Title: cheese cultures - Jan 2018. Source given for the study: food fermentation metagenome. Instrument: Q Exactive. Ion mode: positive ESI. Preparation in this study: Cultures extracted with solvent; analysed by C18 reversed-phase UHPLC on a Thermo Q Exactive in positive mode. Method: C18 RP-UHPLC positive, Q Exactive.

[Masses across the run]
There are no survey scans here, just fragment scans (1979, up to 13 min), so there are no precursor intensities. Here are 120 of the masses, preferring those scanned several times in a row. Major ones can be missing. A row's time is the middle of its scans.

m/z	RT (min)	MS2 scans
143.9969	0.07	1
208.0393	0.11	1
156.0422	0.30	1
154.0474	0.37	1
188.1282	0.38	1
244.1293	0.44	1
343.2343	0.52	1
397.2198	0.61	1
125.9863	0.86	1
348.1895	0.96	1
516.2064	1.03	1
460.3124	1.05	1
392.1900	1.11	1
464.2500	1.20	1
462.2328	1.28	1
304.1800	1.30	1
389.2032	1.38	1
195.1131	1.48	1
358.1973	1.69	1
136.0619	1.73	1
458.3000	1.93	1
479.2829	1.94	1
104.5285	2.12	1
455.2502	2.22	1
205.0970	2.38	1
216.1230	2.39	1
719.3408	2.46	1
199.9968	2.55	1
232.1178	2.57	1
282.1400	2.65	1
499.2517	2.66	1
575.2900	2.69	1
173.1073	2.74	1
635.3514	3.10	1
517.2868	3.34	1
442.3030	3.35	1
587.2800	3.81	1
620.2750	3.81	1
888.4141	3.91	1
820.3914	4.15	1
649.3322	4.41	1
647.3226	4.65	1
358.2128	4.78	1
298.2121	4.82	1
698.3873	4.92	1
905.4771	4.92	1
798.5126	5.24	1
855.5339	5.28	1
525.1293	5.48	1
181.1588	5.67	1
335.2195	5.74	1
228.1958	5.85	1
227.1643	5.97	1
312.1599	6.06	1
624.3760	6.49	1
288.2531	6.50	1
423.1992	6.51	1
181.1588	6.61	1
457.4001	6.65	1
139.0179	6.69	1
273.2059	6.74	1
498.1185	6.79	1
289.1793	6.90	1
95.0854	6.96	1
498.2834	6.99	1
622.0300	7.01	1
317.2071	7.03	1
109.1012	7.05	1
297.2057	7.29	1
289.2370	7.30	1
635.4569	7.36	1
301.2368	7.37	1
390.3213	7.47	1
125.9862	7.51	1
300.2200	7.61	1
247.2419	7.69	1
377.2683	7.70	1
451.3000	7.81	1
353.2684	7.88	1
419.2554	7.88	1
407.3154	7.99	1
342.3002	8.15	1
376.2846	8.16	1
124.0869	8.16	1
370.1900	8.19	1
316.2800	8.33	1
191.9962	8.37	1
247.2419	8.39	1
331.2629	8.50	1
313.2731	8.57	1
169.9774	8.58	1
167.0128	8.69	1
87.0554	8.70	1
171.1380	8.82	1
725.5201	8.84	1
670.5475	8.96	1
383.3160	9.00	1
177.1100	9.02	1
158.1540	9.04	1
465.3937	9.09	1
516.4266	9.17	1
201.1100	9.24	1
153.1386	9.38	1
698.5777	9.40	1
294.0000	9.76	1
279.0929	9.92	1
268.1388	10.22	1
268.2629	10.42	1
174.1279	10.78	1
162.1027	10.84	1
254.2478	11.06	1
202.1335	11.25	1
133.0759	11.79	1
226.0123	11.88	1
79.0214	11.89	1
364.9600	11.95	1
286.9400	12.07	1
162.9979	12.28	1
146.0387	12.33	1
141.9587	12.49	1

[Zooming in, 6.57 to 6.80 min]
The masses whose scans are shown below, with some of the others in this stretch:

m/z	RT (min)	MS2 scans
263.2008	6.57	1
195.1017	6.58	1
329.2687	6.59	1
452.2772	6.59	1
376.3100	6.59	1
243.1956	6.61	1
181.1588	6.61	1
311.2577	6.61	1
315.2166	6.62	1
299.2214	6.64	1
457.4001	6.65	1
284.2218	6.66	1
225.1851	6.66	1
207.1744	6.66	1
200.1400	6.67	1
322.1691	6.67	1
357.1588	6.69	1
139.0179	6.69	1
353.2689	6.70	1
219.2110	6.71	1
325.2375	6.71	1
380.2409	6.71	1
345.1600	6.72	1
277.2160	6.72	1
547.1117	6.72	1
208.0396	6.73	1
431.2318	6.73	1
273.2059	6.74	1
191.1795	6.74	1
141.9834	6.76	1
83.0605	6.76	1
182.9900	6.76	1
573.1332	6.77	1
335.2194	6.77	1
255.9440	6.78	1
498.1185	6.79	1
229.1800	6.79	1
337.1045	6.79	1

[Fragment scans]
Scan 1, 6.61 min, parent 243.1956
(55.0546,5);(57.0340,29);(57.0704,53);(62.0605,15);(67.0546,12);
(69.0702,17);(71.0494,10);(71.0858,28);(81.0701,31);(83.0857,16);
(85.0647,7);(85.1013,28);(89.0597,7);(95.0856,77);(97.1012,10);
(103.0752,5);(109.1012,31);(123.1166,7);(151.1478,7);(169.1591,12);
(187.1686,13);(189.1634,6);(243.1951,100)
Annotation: A weak lead: MG 11:0, C14H28O4, [M+H-H2O]+.
Assigned peaks:
- 243.1951 C14H27O3+ (precursor)
- 189.1634 C14H21+ (3 H2O lost)
- 187.1686 C11H23O2+ (C3H4O lost)
- 169.1591 C11H21O+ (C3H6O2 lost)
- 151.1478 C11H19+ (C3H8O3 lost)
- 123.1166 C9H15+ (C5H12O3 lost)
- 109.1012 C8H13+ (C6H14O3 lost)
- 103.0752 C5H11O2+ (C9H16O lost)
- 97.1012 C7H13+ (C7H14O3 lost)
- 95.0856 C7H11+ (C7H16O3 lost)
- 85.1013 C6H13+ (C8H14O3 lost)
- 85.0647 C5H9O+ (C9H18O2 lost)
- 83.0857 C6H11+ (C8H16O3 lost)
- 81.0701 C6H9+ (C8H18O3 lost)
- 71.0858 C5H11+ (C9H16O3 lost)
- 71.0494 C4H7O+ (C10H20O2 lost)
- 69.0702 C5H9+ (C9H18O3 lost)
- 67.0546 C5H7+ (C9H20O3 lost)
- 57.0704 C4H9+ (C10H18O3 lost)
- 57.0340 C3H5O+ (C11H22O2 lost)
- 55.0546 C4H7+ (C10H20O3 lost)

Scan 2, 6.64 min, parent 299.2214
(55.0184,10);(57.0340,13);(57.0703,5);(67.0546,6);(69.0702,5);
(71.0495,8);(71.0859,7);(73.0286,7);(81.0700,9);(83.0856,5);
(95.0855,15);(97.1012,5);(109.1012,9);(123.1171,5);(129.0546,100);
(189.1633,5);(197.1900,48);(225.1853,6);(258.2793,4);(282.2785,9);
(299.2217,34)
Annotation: Best ion formula, uncertain: C17H31O4+. This scan alone may not settle the call.
Assigned peaks:
- 299.2217 C17H31O4+ (precursor)
- 225.1853 C14H25O2+ (C3H6O2 lost)
- 197.1900 C13H25O+ (C4H6O3 lost)
- 189.1633 C14H21+
- 129.0546 C6H9O3+ (C11H22O lost)
- 123.1171 C9H15+ (C8H16O4 lost)
- 109.1012 C8H13+ (C9H18O4 lost)
- 97.1012 C7H13+
- 95.0855 C7H11+
- 83.0856 C6H11+
- 81.0700 C6H9+
- 73.0286 C3H5O2+
- 71.0859 C5H11+
- 71.0495 C4H7O+
- 69.0702 C5H9+
- 67.0546 C5H7+
- 57.0703 C4H9+
- 57.0340 C3H5O+
- 55.0184 C3H3O+

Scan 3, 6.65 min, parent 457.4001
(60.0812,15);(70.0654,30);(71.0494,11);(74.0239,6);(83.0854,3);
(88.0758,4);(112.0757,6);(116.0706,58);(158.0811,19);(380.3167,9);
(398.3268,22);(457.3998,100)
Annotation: Precursor loses C3H9N to 398.3268. Tentative formulas, best first: C26H53N2O4+ 0.64. Top candidate: [M+H]+ of C26H52N2O4. Under C26H53N2O4+: peaks explained: 398.3268 C23H44NO4+, 380.3167 C23H42NO3+, 158.0811 C7H12NO3+, 116.0706 C5H10NO2+, 112.0757 C6H10NO+, 88.0758 C4H10NO+, 83.0854 C6H11+, 74.0239 C2H4NO2+, 71.0494 C4H7O+, 70.0654 C4H8N+, 60.0812 C3H10N+. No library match.

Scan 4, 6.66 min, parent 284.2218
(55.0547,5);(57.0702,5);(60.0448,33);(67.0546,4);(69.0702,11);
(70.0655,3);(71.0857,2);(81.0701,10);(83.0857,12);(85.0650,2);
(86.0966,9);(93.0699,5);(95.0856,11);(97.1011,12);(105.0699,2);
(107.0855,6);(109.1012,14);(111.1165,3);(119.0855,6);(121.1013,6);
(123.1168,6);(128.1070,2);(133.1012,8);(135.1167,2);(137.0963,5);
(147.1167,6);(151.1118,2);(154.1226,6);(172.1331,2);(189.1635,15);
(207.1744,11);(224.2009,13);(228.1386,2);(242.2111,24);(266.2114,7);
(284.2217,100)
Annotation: Ion formula C16H30NO3+; adduct and structure open.
Assigned peaks:
- 284.2217 C16H30NO3+ (precursor)
- 266.2114 C16H28NO2+ (H2O lost)
- 242.2111 C14H28NO2+ (C2H2O lost)
- 224.2009 C14H26NO+ (C2H4O2 lost)
- 207.1744 C14H23O+ (C2H7NO2 lost)
- 189.1635 C14H21+
- 172.1331 C9H18NO2+ (C7H12O lost)
- 154.1226 C9H16NO+ (C7H14O2 lost)
- 151.1118 C10H15O+ (C6H15NO2 lost)
- 147.1167 C11H15+
- 137.0963 C9H13O+ (C7H17NO2 lost)
- 135.1167 C10H15+ (C6H15NO3 lost)
- 133.1012 C10H13+
- 128.1070 C7H14NO+ (C9H16O2 lost)
- 123.1168 C9H15+ (C7H15NO3 lost)
- 121.1013 C9H13+ (C7H17NO3 lost)
- 119.0855 C9H11+
- 111.1165 C8H15+ (C8H15NO3 lost)
- 109.1012 C8H13+ (C8H17NO3 lost)
- 107.0855 C8H11+ (C8H19NO3 lost)
- 105.0699 C8H9+
- 97.1011 C7H13+ (C9H17NO3 lost)
- 95.0856 C7H11+ (C9H19NO3 lost)
- 93.0699 C7H9+ (C9H21NO3 lost)
- 86.0966 C5H12N+ (C11H18O3 lost)
- 85.0650 C5H9O+ (C11H21NO2 lost)
- 83.0857 C6H11+
- 81.0701 C6H9+
- 71.0857 C5H11+
- 70.0655 C4H8N+
- 69.0702 C5H9+
- 67.0546 C5H7+
- 60.0448 C2H6NO+
- 57.0702 C4H9+
- 55.0547 C4H7+

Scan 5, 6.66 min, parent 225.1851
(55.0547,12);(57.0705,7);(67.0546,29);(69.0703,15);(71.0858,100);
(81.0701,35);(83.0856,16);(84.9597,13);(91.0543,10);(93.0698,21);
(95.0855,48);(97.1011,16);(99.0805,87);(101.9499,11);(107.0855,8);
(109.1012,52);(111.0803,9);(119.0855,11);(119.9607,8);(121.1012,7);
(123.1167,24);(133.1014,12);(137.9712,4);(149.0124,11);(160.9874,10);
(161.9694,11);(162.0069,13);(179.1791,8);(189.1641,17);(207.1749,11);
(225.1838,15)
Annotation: Elutes with scan 1, and together they fit one molecule, C14H28O4, as [M+H-H2O]+ there and [M+H-2H2O]+ here. So this ion is probably C14H25O2+.
Assigned peaks:
- 225.1838 C14H25O2+ (precursor)
- 207.1749 C14H23O+ (H2O lost)
- 189.1641 C14H21+ (2 H2O lost)
- 179.1791 C13H23+ (CH2O2 lost)
- 123.1167 C9H15+ (C5H10O2 lost)
- 121.1012 C9H13+ (C5H12O2 lost)
- 119.0855 C9H11+
- 111.0803 C7H11O+ (C7H14O lost)
- 109.1012 C8H13+ (C6H12O2 lost)
- 107.0855 C8H11+ (C6H14O2 lost)
- 99.0805 C6H11O+ (C8H14O lost)
- 97.1011 C7H13+ (C7H12O2 lost)
- 95.0855 C7H11+ (C7H14O2 lost)
- 93.0698 C7H9+ (C7H16O2 lost)
- 91.0543 C7H7+
- 83.0856 C6H11+ (C8H14O2 lost)
- 81.0701 C6H9+ (C8H16O2 lost)
- 71.0858 C5H11+ (C9H14O2 lost)
- 69.0703 C5H9+ (C9H16O2 lost)
- 67.0546 C5H7+ (C9H18O2 lost)
- 57.0705 C4H9+ (C10H16O2 lost)
- 55.0547 C4H7+ (C10H18O2 lost)

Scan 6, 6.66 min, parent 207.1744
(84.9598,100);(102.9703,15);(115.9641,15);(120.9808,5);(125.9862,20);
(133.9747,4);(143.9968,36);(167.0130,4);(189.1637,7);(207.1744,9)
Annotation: Ion formula C14H23O+; adduct and structure open. Some main peaks are unassigned, so the spectrum may be mixed.

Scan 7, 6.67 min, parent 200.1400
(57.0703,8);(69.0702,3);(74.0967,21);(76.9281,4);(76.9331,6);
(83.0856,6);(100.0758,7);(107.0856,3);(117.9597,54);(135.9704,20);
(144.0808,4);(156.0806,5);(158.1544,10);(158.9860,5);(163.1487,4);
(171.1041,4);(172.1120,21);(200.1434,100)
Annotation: Fragments with one fitting formula: 163.1487 C12H19+, 107.0856 C8H11+, 100.0758 C5H10NO+, 83.0856 C6H11+, 74.0967 C4H12N+, 69.0702 C5H9+, 57.0703 C4H9+. No confident formula. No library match.

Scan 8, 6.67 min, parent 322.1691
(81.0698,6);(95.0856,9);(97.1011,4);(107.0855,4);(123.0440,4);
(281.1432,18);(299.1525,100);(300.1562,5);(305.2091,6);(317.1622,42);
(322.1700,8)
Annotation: Fragments with one fitting formula: 95.0856 C7H11+, 81.0698 C6H9+. No confident formula. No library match.

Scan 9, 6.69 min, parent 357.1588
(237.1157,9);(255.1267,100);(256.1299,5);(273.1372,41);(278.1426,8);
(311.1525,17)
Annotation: Precursor loses CH2O2 to 311.1525. Tentative formulas, best first: C15H25N4O4S+ 0.44. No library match.

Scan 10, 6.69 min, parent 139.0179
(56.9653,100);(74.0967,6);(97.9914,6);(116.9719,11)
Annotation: Likely inorganic or metal-containing ion.

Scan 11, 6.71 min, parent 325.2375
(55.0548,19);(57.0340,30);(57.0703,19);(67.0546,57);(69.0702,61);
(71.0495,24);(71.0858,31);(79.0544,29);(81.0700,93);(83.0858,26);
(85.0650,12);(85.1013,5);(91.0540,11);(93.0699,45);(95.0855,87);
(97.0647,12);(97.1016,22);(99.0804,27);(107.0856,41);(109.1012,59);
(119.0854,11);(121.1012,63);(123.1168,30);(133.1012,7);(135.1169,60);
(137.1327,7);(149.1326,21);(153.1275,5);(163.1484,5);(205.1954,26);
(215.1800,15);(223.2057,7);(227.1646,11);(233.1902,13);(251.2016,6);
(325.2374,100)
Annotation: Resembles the [M+H-H2O]+ spectrum of MG 16:1 (m/z 311.2581); the precursor differs by +O -H2. 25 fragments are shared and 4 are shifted. That gives C19H33O4+. Suggests CH2 oxidized to a carbonyl. The link is tentative.
Assigned peaks:
- 325.2374 C19H33O4+ (precursor)
- 251.2016 C16H27O2+ (C3H6O2 lost)
- 233.1902 C16H25O+ (C3H8O3 lost)
- 163.1484 C12H19+ (C7H14O4 lost)
- 153.1275 C10H17O+ (C9H16O3 lost)
- 149.1326 C11H17+ (C8H16O4 lost)
- 137.1327 C10H17+ (C9H16O4 lost)
- 135.1169 C10H15+ (C9H18O4 lost)
- 123.1168 C9H15+
- 121.1012 C9H13+
- 119.0854 C9H11+
- 109.1012 C8H13+
- 107.0856 C8H11+
- 99.0804 C6H11O+
- 97.1016 C7H13+
- 97.0647 C6H9O+
- 95.0855 C7H11+
- 93.0699 C7H9+
- 85.1013 C6H13+
- 85.0650 C5H9O+
- 83.0858 C6H11+
- 81.0700 C6H9+
- 79.0544 C6H7+
- 71.0858 C5H11+
- 71.0495 C4H7O+
- 69.0702 C5H9+
- 67.0546 C5H7+
- 57.0703 C4H9+
- 57.0340 C3H5O+
- 55.0548 C4H7+

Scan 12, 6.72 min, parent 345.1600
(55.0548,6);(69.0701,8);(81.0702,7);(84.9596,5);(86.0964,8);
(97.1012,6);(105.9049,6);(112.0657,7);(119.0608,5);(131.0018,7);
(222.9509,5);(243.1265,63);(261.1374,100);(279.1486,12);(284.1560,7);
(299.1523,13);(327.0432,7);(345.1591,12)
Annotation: Fragments with one fitting formula: 97.1012 C7H13+, 86.0964 C5H12N+, 81.0702 C6H9+, 69.0701 C5H9+, 55.0548 C4H7+. No confident formula. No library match.

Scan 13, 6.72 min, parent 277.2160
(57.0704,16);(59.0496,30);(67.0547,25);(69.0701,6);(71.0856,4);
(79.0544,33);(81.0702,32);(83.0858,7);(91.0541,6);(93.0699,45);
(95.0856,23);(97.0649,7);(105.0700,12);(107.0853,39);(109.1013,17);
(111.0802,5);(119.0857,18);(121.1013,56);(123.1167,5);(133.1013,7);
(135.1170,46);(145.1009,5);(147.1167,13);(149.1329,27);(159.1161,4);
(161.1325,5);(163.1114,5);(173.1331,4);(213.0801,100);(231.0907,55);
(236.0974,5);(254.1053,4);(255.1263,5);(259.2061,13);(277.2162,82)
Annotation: Ion formula C18H29O2+; adduct and structure open.
Assigned peaks:
- 277.2162 C18H29O2+ (precursor)
- 259.2061 C18H27O+ (H2O lost)
- 173.1331 C13H17+ (C5H12O2 lost)
- 163.1114 C11H15O+ (C7H14O lost)
- 161.1325 C12H17+ (C6H12O2 lost)
- 159.1161 C12H15+ (C6H14O2 lost)
- 149.1329 C11H17+ (C7H12O2 lost)
- 147.1167 C11H15+ (C7H14O2 lost)
- 145.1009 C11H13+ (C7H16O2 lost)
- 135.1170 C10H15+ (C8H14O2 lost)
- 133.1013 C10H13+ (C8H16O2 lost)
- 123.1167 C9H15+ (C9H14O2 lost)
- 121.1013 C9H13+ (C9H16O2 lost)
- 119.0857 C9H11+ (C9H18O2 lost)
- 111.0802 C7H11O+ (C11H18O lost)
- 109.1013 C8H13+ (C10H16O2 lost)
- 107.0853 C8H11+ (C10H18O2 lost)
- 105.0700 C8H9+ (C10H20O2 lost)
- 97.0649 C6H9O+ (C12H20O lost)
- 95.0856 C7H11+ (C11H18O2 lost)
- 93.0699 C7H9+ (C11H20O2 lost)
- 91.0541 C7H7+ (C11H22O2 lost)
- 83.0858 C6H11+ (C12H18O2 lost)
- 81.0702 C6H9+ (C12H20O2 lost)
- 79.0544 C6H7+ (C12H22O2 lost)
- 71.0856 C5H11+
- 69.0701 C5H9+
- 67.0547 C5H7+
- 59.0496 C3H7O+
- 57.0704 C4H9+

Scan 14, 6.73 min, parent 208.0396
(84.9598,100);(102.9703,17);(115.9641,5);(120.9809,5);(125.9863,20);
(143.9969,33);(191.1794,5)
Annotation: Likely calcium adduct ion: CaC7H10N3O2+.

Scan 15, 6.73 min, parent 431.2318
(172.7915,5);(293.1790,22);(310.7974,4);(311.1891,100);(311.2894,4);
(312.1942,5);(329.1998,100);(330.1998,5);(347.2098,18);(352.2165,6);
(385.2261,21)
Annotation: Precursor loses CH2O2 to 385.2261. Tentative formulas, best first: C19H35N4O5S+ 0.26. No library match.

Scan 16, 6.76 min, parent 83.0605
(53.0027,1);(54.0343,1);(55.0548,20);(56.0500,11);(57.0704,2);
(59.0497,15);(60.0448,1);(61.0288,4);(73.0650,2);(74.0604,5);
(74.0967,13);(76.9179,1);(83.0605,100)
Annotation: Ion C4H7N2+, likely [M+H]+ of C4H6N2; structure open.

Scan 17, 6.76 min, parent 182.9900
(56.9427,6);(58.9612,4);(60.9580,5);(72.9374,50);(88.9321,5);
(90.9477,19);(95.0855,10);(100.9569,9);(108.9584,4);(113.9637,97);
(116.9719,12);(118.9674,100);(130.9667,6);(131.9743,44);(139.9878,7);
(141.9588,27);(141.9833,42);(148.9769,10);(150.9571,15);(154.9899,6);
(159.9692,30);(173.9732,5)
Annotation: Likely inorganic or metal-containing ion.

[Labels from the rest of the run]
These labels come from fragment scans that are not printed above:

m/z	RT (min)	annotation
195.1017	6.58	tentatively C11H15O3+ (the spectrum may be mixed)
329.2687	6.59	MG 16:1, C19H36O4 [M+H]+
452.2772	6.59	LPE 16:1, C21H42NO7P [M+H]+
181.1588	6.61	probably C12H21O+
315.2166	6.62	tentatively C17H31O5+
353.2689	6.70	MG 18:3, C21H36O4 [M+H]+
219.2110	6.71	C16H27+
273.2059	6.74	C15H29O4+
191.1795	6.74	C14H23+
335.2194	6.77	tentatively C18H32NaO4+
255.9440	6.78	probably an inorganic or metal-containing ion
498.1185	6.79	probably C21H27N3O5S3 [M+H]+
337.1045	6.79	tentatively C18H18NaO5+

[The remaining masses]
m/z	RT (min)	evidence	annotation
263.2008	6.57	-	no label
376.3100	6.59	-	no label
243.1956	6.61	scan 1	tentatively MG 11:0, C14H28O4 [M+H-H2O]+
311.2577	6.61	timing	probably [M+H-H2O]+ of the molecule that gives 329.2687 (MG 16:1)
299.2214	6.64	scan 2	tentatively C17H31O4+
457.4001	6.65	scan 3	no label
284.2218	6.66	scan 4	C16H30NO3+
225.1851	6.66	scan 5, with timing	probably [M+H-2H2O]+ of the molecule that gives 243.1956 (tentatively MG 11:0)
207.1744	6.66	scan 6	probably C14H23O+ (the spectrum may be mixed)
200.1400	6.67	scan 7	no label
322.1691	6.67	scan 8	no label
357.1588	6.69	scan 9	no label
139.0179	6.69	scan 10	probably an inorganic or metal-containing ion
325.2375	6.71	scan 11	C19H33O4+
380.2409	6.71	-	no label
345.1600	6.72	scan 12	no label
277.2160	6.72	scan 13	C18H29O2+
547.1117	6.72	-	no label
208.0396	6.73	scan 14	probably a calcium adduct ion
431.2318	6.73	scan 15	no label
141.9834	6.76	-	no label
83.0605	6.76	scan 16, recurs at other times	probably C4H6N2 [M+H]+ (perhaps background, or a peak's tail)
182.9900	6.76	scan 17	probably an inorganic or metal-containing ion
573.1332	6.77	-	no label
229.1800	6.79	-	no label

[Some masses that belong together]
- At 6.59 min, 2 masses probably come from one molecule, MG 16:1 (C19H36O4): 329.2687 [M+H]+ and 311.2577 [M+H-H2O]+.
- At 6.61 min, 2 masses probably come from one molecule, tentatively MG 11:0 (C14H28O4): 243.1956 [M+H-H2O]+ and 225.1851 [M+H-2H2O]+.